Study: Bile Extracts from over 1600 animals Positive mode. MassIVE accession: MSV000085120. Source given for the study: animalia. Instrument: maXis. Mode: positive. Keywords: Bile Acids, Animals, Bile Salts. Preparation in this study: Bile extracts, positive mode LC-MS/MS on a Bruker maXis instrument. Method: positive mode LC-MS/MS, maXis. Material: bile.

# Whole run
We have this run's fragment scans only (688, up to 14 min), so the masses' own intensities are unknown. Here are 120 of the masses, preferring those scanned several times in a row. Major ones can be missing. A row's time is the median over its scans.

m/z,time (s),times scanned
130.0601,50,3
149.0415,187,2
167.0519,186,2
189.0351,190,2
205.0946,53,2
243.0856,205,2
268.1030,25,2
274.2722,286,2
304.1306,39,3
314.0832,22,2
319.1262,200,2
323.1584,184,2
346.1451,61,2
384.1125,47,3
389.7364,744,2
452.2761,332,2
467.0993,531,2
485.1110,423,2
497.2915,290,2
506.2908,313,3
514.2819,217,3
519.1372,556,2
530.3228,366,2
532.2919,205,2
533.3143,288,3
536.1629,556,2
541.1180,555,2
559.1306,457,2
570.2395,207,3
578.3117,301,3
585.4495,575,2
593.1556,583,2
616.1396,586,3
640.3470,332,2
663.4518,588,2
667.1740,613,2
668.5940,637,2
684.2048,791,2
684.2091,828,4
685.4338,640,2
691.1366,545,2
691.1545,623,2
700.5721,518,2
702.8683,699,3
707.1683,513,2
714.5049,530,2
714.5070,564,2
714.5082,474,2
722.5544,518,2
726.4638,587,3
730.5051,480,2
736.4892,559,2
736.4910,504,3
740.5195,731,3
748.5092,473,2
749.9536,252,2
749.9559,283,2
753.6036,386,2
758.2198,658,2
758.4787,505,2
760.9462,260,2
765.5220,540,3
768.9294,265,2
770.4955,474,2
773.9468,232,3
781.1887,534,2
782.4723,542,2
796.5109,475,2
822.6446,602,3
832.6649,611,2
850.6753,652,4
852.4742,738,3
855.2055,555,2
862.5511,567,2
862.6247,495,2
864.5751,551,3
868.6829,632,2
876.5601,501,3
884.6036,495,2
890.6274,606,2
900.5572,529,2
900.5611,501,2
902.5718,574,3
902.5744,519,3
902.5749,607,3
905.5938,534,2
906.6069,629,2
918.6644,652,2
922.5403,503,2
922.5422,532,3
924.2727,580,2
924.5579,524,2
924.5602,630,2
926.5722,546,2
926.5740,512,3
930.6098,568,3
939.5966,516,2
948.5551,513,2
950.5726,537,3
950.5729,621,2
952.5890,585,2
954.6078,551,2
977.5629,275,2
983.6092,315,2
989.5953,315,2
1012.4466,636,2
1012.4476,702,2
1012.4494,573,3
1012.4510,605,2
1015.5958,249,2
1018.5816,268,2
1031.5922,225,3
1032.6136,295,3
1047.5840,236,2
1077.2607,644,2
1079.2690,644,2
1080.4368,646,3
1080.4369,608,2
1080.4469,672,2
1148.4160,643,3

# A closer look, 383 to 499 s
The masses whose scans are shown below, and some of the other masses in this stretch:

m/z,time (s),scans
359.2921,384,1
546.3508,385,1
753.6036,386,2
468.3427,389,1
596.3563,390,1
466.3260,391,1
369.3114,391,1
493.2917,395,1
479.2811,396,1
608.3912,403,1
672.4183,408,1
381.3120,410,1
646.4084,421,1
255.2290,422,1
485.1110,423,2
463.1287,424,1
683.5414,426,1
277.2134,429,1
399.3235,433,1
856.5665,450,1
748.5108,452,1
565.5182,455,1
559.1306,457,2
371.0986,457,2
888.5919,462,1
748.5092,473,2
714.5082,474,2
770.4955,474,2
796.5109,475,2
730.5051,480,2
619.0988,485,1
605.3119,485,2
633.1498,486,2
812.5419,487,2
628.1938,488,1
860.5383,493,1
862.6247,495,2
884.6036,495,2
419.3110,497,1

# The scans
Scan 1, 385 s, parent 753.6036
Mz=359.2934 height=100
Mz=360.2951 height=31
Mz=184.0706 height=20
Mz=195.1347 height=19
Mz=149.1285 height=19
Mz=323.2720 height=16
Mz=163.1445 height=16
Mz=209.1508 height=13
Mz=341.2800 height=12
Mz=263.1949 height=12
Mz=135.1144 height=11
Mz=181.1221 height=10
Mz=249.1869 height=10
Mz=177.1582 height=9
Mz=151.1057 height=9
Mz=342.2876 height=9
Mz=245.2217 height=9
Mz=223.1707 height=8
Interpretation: The ion is C48H81O6+. (p = 1.00).
Annotated peaks:
135.1144 C10H15+
181.1221 C11H17O2+
195.1347 C12H19O2+
209.1508 C13H21O2+
245.2217 C18H29+
323.2720 C24H35+
341.2800 C24H37O+
359.2934 C24H39O2+

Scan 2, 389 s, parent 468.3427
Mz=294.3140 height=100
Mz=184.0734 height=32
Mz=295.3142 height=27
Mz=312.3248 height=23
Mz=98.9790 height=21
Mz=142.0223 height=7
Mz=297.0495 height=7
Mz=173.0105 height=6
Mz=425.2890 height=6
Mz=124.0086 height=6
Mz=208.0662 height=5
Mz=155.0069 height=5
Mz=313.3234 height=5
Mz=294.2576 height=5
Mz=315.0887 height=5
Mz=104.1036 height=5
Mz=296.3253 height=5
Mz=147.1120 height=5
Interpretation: C23H51NO6P+; most likely C23H50NO6P as [M+H]+. No structure assigned. (p = 0.77).
Annotated peaks:
294.3140 C20H40N+
296.3253 C20H42N+ (C3H9O6P lost)
312.3248 C20H42NO+ (C3H9O5P lost)

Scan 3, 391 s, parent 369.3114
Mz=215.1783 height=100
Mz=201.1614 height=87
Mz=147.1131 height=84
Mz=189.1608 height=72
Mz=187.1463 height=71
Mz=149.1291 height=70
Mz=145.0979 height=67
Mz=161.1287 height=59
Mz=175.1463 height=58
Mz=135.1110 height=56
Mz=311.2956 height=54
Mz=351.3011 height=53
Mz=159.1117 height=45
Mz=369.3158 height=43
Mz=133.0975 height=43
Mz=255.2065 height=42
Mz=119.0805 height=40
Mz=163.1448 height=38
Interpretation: The ion is C26H41O+. A better scan would help confirm this. Much of the strong signal is not assigned to this ion.

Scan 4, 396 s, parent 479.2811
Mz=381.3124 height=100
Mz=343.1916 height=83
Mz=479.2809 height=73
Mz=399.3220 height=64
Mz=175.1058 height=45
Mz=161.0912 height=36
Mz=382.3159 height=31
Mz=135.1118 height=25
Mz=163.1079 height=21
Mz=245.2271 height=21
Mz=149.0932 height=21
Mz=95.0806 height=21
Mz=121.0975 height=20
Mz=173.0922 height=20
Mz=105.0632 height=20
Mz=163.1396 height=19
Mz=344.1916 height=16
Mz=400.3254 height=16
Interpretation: Losses from the precursor: SO3 to 399.3220. Low-mass fragments fit 105.0632 C3H9N2O2+.

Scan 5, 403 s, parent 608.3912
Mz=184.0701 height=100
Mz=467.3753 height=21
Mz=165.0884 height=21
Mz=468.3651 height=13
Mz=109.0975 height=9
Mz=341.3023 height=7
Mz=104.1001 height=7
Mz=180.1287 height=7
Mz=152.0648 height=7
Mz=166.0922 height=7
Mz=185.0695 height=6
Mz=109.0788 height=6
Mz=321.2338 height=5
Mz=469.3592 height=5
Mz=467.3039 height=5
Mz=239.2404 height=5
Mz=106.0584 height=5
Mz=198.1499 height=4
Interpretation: Best ion formula, uncertain: C30H59NO9P+. (p = 0.76).
Annotated peaks:
165.0884 C10H13O2+
184.0701 C5H15NO4P+
341.3023 C21H41O3+
468.3651 C27H50NO5+ (C3H9O4P lost)
469.3592 C24H54O6P+ (C6H5NO3 lost)

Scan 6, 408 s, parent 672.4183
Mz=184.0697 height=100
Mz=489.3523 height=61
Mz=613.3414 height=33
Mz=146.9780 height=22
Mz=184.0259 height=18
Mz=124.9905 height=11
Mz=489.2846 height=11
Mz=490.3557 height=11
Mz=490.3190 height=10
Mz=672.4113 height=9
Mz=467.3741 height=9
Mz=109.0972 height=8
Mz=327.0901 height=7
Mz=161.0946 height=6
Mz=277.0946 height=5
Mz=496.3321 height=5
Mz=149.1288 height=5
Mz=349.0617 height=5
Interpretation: Best ion formula, uncertain: C33H64NNaO9P+. (p = 0.76).
Annotated peaks:
161.0946 C11H13O+
613.3414 C30H55NaO9P+ (C3H9N lost)
672.4113 C33H64NNaO9P+ precursor

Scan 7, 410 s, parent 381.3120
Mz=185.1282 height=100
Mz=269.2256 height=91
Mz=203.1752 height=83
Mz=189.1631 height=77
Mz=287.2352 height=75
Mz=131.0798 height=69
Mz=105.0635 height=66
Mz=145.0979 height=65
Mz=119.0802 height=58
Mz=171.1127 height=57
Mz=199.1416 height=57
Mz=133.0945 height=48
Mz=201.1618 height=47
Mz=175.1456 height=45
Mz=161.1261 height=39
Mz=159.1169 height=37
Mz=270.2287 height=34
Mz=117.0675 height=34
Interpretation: Best ion formula, uncertain: C27H41O+. This ion alone may not settle the call. (p = 0.56).
Annotated peaks:
117.0675 C9H9+
145.0979 C11H13+
159.1169 C12H15+
175.1456 C13H19+
189.1631 C14H21+ (C13H20O lost)
201.1618 C15H21+ (C12H20O lost)
203.1752 C15H23+ (C12H18O lost)
269.2256 C20H29+ (C7H12O lost)
287.2352 C20H31O+ (C7H10 lost)

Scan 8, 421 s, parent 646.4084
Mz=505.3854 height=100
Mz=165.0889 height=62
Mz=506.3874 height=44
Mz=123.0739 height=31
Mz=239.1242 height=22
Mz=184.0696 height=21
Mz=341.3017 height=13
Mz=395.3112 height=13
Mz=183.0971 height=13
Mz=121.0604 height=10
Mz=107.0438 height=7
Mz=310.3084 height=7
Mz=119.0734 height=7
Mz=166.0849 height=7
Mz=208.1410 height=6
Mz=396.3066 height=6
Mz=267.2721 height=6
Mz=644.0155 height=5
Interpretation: The ion is C33H61NO9P+. (p = 0.93).
Annotated peaks:
165.0889 C10H13O2+
166.0849 C9H12NO2+
184.0696 C5H15NO4P+
239.1242 C13H19O4+
310.3084 C20H40NO+
341.3017 C21H41O3+
395.3112 C24H43O4+
396.3066 C23H42NO4+
505.3854 C31H53O5+ (C2H8NO4P lost)

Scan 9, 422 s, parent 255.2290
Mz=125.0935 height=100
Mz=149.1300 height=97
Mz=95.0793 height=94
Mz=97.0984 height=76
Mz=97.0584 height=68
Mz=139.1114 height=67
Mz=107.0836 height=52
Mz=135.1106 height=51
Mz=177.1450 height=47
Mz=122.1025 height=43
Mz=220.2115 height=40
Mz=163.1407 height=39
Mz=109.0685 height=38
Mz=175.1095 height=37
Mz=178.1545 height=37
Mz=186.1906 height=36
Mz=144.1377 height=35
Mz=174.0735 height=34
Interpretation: The ion is C16H31O2+. A better scan would help confirm this. Much of the strong signal is not assigned to this ion.

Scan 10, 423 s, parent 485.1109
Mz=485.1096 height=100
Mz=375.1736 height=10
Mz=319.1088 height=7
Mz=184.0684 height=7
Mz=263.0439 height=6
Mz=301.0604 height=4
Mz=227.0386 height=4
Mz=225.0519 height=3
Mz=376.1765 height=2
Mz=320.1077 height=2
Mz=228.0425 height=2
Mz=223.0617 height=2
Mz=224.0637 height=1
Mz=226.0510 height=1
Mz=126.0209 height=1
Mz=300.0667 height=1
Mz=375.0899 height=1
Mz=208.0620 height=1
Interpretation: The ion is C23H21F3N2NaO3S+. This ion alone may not settle the call. (p = 0.90).
Annotated peaks:
126.0209 C2H8NO3S+
485.1096 C23H21F3N2NaO3S+ precursor

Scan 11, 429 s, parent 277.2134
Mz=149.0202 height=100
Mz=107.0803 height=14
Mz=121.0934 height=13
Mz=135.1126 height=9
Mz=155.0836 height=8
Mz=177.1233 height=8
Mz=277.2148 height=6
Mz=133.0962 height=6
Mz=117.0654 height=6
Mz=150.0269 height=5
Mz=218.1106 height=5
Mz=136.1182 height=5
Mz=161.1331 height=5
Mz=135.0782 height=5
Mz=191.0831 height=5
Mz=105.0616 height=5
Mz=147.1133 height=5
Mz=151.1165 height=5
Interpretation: Best ion formula, uncertain: C18H29O2+. A better scan would help confirm this. Much of the strong signal is not assigned to this ion.

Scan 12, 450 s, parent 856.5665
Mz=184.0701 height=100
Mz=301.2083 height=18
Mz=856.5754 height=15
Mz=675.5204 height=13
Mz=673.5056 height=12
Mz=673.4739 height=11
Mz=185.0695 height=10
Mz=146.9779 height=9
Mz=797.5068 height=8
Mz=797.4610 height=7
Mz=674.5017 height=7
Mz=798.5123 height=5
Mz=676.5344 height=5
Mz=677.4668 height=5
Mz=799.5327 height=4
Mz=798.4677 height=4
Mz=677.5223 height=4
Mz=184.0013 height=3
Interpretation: Tentatively CCCCCC=CCC=CCCCCCCCC(=O)OC(COC(=O)CCCC=CCC1C(O)CC(O)C1C=CC(O)CCCCC)COP(=O)([O-])OCC[N+](C)(C)C or a related isomer (C46H82NO11P, [M+H]+). (p = 0.50).
Annotated peaks:
184.0701 C5H15NO4P+
798.5123 C43H77NO10P+ (C3H6O lost)
799.5327 C44H80O10P+ (C2H3NO lost)

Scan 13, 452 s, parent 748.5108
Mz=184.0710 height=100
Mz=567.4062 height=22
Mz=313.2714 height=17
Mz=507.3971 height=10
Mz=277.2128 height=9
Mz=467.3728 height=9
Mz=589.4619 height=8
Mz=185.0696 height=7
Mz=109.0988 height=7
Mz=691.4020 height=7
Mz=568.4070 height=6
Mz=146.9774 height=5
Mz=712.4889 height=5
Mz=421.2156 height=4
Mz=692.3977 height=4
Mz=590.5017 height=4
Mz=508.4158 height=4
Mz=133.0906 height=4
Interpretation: C39H75NO10P+; most likely C39H74NO10P as [M+H]+. No structure assigned. (p = 0.76).
Annotated peaks:
109.0988 C8H13+
184.0710 C5H15NO4P+
277.2128 C18H29O2+
313.2714 C19H37O3+
421.2156 C16H38O10P+
467.3728 C28H51O5+
507.3971 C31H55O5+

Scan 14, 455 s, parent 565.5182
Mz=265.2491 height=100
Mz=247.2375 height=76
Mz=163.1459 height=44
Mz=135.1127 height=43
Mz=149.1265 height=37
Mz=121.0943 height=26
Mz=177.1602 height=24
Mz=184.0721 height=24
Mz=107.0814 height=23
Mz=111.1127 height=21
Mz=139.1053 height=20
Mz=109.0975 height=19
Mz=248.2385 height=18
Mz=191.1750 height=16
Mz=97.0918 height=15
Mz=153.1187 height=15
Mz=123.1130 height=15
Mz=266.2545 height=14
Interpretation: The ion is C36H69O4+. A better scan would help confirm this.

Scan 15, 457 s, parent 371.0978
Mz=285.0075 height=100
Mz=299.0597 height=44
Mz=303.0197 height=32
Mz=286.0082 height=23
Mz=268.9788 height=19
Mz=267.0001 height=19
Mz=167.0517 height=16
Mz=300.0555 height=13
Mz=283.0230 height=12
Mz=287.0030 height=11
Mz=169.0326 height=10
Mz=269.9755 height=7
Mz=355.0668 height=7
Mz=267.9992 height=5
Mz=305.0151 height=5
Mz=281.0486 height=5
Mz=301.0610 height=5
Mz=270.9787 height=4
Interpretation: Reads as siloxane background ion. (p = 0.95)

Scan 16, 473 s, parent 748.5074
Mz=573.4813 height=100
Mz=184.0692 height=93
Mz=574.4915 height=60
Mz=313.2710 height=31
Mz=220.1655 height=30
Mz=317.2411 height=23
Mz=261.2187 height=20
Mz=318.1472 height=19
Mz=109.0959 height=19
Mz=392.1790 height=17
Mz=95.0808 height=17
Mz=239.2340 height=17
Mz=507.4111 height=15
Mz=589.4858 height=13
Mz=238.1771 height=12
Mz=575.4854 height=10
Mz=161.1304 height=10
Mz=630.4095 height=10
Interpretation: C39H75NO10P+; most likely C39H74NO10P as [M+H]+. No structure assigned. (p = 0.73).
Annotated peaks:
161.1304 C12H17+
220.1655 C14H22NO+
238.1771 C14H24NO2+
239.2340 C16H31O+
261.2187 C18H29O+
313.2710 C19H37O3+
317.2411 C21H33O2+
318.1472 C21H20NO2+
507.4111 C28H60O5P+
573.4813 C37H65O4+
574.4915 C33H69NO4P+ (C6H6O6 lost)
589.4858 C34H70O5P+ (C5H5NO5 lost)

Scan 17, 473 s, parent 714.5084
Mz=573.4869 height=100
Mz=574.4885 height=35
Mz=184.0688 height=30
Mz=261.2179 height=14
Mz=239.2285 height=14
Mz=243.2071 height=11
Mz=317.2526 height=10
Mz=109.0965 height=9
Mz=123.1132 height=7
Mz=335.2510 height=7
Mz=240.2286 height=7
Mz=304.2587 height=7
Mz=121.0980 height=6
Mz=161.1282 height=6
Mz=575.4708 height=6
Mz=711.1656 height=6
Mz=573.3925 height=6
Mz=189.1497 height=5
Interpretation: The ion is C39H73NO8P+. (p = 0.98).
Annotated peaks:
240.2286 C15H30NO+
243.2071 C18H27+
261.2179 C18H29O+
304.2587 C20H34NO+
335.2510 C21H35O3+
573.4869 C37H65O4+ (C2H8NO4P lost)
575.4708 C33H68O5P+ (C6H5NO3 lost)

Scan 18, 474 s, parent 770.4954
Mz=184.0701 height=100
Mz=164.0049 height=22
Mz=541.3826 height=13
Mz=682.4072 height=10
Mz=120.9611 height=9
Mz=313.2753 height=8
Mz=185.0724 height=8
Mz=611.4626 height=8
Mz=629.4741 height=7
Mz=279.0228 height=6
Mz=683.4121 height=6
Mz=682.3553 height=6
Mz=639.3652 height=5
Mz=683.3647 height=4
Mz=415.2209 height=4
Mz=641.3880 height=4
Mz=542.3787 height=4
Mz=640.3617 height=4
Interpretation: Comes out with scan 16, and the two masses fit one molecule, C39H74NO10P, as [M+H]+ there and [M+Na]+ here. The ion is then C39H74NNaO10P+.
Annotated peaks:
164.0049 C2H8NNaO4P+
683.4121 C35H65NaO9P+ (C4H9NO lost)

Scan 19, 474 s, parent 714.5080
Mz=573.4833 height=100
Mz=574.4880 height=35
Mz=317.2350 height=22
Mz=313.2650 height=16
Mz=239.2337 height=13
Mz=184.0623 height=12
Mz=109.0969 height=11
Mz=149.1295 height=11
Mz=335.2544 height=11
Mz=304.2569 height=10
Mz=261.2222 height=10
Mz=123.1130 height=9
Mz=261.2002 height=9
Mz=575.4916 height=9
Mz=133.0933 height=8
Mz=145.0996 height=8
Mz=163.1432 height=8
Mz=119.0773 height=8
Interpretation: Level 3: PE 34:3 | C39H72NO8P | [M+H]+.
Annotated peaks:
145.0996 C11H13+
149.1295 C11H17+
239.2337 C16H31O+
335.2544 C21H35O3+
573.4833 C37H65O4+ (C2H8NO4P lost)

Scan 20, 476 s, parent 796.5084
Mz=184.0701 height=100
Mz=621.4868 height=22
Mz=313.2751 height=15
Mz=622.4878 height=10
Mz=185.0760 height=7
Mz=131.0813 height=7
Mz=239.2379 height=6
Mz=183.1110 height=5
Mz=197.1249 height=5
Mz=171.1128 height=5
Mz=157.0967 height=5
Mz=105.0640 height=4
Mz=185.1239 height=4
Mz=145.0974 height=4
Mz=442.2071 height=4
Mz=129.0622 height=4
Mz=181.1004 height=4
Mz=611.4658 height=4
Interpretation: Best ion formula, uncertain: C43H75NO10P+. (p = 0.57).
Annotated peaks:
183.1110 C7H20O3P+
184.0701 C5H15NO4P+

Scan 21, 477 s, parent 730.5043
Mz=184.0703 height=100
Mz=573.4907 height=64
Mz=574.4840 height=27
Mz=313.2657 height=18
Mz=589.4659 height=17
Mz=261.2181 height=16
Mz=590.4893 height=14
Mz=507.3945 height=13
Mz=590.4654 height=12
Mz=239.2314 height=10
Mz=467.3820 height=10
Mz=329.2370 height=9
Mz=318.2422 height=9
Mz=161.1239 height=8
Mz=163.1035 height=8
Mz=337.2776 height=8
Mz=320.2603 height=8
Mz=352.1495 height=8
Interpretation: Best ion formula, uncertain: C39H73NO9P+. (p = 0.59).
Annotated peaks:
184.0703 C5H15NO4P+
261.2181 C18H29O+
318.2422 C20H32NO2+
467.3820 C25H56O5P+

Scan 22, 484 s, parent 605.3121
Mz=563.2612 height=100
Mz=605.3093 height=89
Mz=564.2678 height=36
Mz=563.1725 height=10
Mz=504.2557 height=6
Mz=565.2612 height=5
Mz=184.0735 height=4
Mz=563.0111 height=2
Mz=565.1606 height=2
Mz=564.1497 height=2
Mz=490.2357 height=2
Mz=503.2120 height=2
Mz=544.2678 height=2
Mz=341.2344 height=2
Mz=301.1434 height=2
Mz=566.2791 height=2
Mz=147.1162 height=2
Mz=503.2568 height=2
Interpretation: Losses from the precursor: C3H6 to 563.2612.

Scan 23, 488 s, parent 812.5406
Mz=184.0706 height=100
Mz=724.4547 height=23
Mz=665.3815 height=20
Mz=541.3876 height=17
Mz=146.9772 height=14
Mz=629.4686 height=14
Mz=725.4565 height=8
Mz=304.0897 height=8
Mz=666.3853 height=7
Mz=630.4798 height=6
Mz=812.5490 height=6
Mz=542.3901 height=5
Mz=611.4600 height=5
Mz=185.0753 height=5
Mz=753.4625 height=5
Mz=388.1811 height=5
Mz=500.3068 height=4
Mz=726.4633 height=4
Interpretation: Probably PS 38:4, C44H78NO10P, as [M+H]+. A better scan would help confirm this. (p = 0.77).
Annotated peaks:
184.0706 C5H15NO4P+
304.0897 C12H19NO6P+
500.3068 C26H47NO6P+
753.4625 C41H70O10P+ (C3H9N lost)

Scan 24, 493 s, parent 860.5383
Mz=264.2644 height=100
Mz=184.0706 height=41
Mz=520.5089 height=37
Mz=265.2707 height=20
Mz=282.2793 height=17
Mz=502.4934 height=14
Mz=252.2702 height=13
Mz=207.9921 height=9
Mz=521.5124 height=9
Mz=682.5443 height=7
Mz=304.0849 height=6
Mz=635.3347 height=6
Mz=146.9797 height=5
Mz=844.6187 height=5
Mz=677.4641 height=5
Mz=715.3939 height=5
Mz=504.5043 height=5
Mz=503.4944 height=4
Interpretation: Best ion formula, uncertain: C46H80NNaO10P+. This ion alone may not settle the call. (p = 0.52).
Annotated peaks:
146.9797 C2H5NaO4P+
282.2793 C18H36NO+
635.3347 C34H52O9P+
715.3939 C38H61NaO9P+ (C8H19NO lost)

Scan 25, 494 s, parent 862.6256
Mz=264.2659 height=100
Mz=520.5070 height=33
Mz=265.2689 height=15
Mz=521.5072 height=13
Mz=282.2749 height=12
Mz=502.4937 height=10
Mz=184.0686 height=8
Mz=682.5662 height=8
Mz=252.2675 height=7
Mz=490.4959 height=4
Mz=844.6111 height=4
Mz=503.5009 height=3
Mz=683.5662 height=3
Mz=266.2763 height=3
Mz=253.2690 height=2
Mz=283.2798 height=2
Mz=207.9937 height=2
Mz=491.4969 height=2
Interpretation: C46H87NO13, seen as [M+H]+: Hex2Cer 18:1;O2/16:0. Double-bond positions are not determined.
Annotated peaks:
252.2675 C17H34N+
264.2659 C18H34N+
282.2749 C18H36NO+
490.4959 C33H64NO+
520.5070 C34H66NO2+
682.5662 C44H76NO4+
844.6111 C46H86NO12+ (H2O lost)

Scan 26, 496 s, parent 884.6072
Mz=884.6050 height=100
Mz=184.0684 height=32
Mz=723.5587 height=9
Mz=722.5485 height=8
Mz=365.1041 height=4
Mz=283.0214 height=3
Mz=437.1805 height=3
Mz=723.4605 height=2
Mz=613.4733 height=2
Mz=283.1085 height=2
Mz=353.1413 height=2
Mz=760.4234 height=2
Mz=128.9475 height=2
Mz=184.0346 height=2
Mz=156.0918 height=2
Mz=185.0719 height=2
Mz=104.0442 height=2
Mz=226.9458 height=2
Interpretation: Comes out with scan 25, and together they fit one molecule, C46H87NO13, as [M+H]+ there and [M+Na]+ here. The ion is then C46H87NNaO13+.
Annotated peaks:
104.0442 C5H7NNa+
613.4733 C37H66NaO5+
723.4605 C38H68NaO11+ (C8H19NO2 lost)
723.5587 C39H79O11+ (C7H8NNaO2 lost)
884.6050 C46H87NNaO13+ precursor

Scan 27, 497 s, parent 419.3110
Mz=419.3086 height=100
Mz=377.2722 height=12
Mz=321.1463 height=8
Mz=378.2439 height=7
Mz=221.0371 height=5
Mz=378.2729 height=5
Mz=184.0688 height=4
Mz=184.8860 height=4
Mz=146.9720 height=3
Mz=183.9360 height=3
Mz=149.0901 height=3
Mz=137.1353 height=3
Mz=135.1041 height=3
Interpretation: Best ion formula, uncertain: C26H43O4+. A better scan would help confirm this.

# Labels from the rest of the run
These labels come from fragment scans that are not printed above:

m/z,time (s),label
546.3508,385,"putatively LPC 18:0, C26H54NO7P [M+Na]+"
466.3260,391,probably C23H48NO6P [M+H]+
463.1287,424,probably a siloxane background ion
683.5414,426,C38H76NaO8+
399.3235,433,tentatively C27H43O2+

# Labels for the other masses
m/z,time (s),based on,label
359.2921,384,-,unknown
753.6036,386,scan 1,C48H81O6+
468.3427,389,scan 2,probably C23H50NO6P [M+H]+
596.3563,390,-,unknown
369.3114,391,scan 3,probably C26H41O+ (the spectrum may be mixed)
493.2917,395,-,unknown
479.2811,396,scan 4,unknown
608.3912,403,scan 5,tentatively C30H59NO9P+
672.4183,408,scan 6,tentatively C33H64NNaO9P+
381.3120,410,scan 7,tentatively C27H41O+
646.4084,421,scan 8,C33H61NO9P+
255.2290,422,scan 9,probably C16H31O2+ (the spectrum may be mixed)
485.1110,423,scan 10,probably C23H21F3N2NaO3S+
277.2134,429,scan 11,tentatively C18H29O2+ (the spectrum may be mixed)
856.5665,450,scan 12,"tentatively CCCCCC=CCC=CCCCCCCCC(=O)OC(COC(=O)CCCC=CCC1C(O)CC(O)C1C=CC(O)CCCCC)COP(=O)([O-])OCC[N+](C)(C)C or an isomer, C46H82NO11P [M+H]+"
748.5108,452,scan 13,probably C39H74NO10P [M+H]+
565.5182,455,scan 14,probably C36H69O4+
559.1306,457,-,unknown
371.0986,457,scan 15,probably a siloxane background ion
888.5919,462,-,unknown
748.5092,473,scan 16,probably C39H74NO10P [M+H]+
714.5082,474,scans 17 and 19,"PE 34:3, C39H72NO8P [M+H]+"
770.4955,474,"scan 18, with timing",probably [M+Na]+ of the molecule that gives 748.5092 (C39H74NO10P)
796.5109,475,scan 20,tentatively C43H75NO10P+
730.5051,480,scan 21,tentatively C39H73NO9P+
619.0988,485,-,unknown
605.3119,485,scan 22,unknown
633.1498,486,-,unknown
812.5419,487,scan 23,"likely PS 38:4, C44H78NO10P [M+H]+"
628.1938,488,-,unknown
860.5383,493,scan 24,tentatively C46H80NNaO10P+
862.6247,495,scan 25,"putatively Hex2Cer 18:1;O2/16:0, C46H87NO13 [M+H]+"
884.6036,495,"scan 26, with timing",probably [M+Na]+ of the molecule that gives 862.6247 (putatively Hex2Cer 18:1;O2/16:0)
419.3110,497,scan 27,tentatively C26H43O4+

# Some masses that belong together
- At 473 s, 2 masses probably come from one molecule, C39H74NO10P: 748.5092 [M+H]+ and 770.4955 [M+Na]+.
- At 495 s, 2 masses probably come from one molecule, putatively Hex2Cer 18:1;O2/16:0 (C46H87NO13): 862.6247 [M+H]+ and 884.6036 [M+Na]+.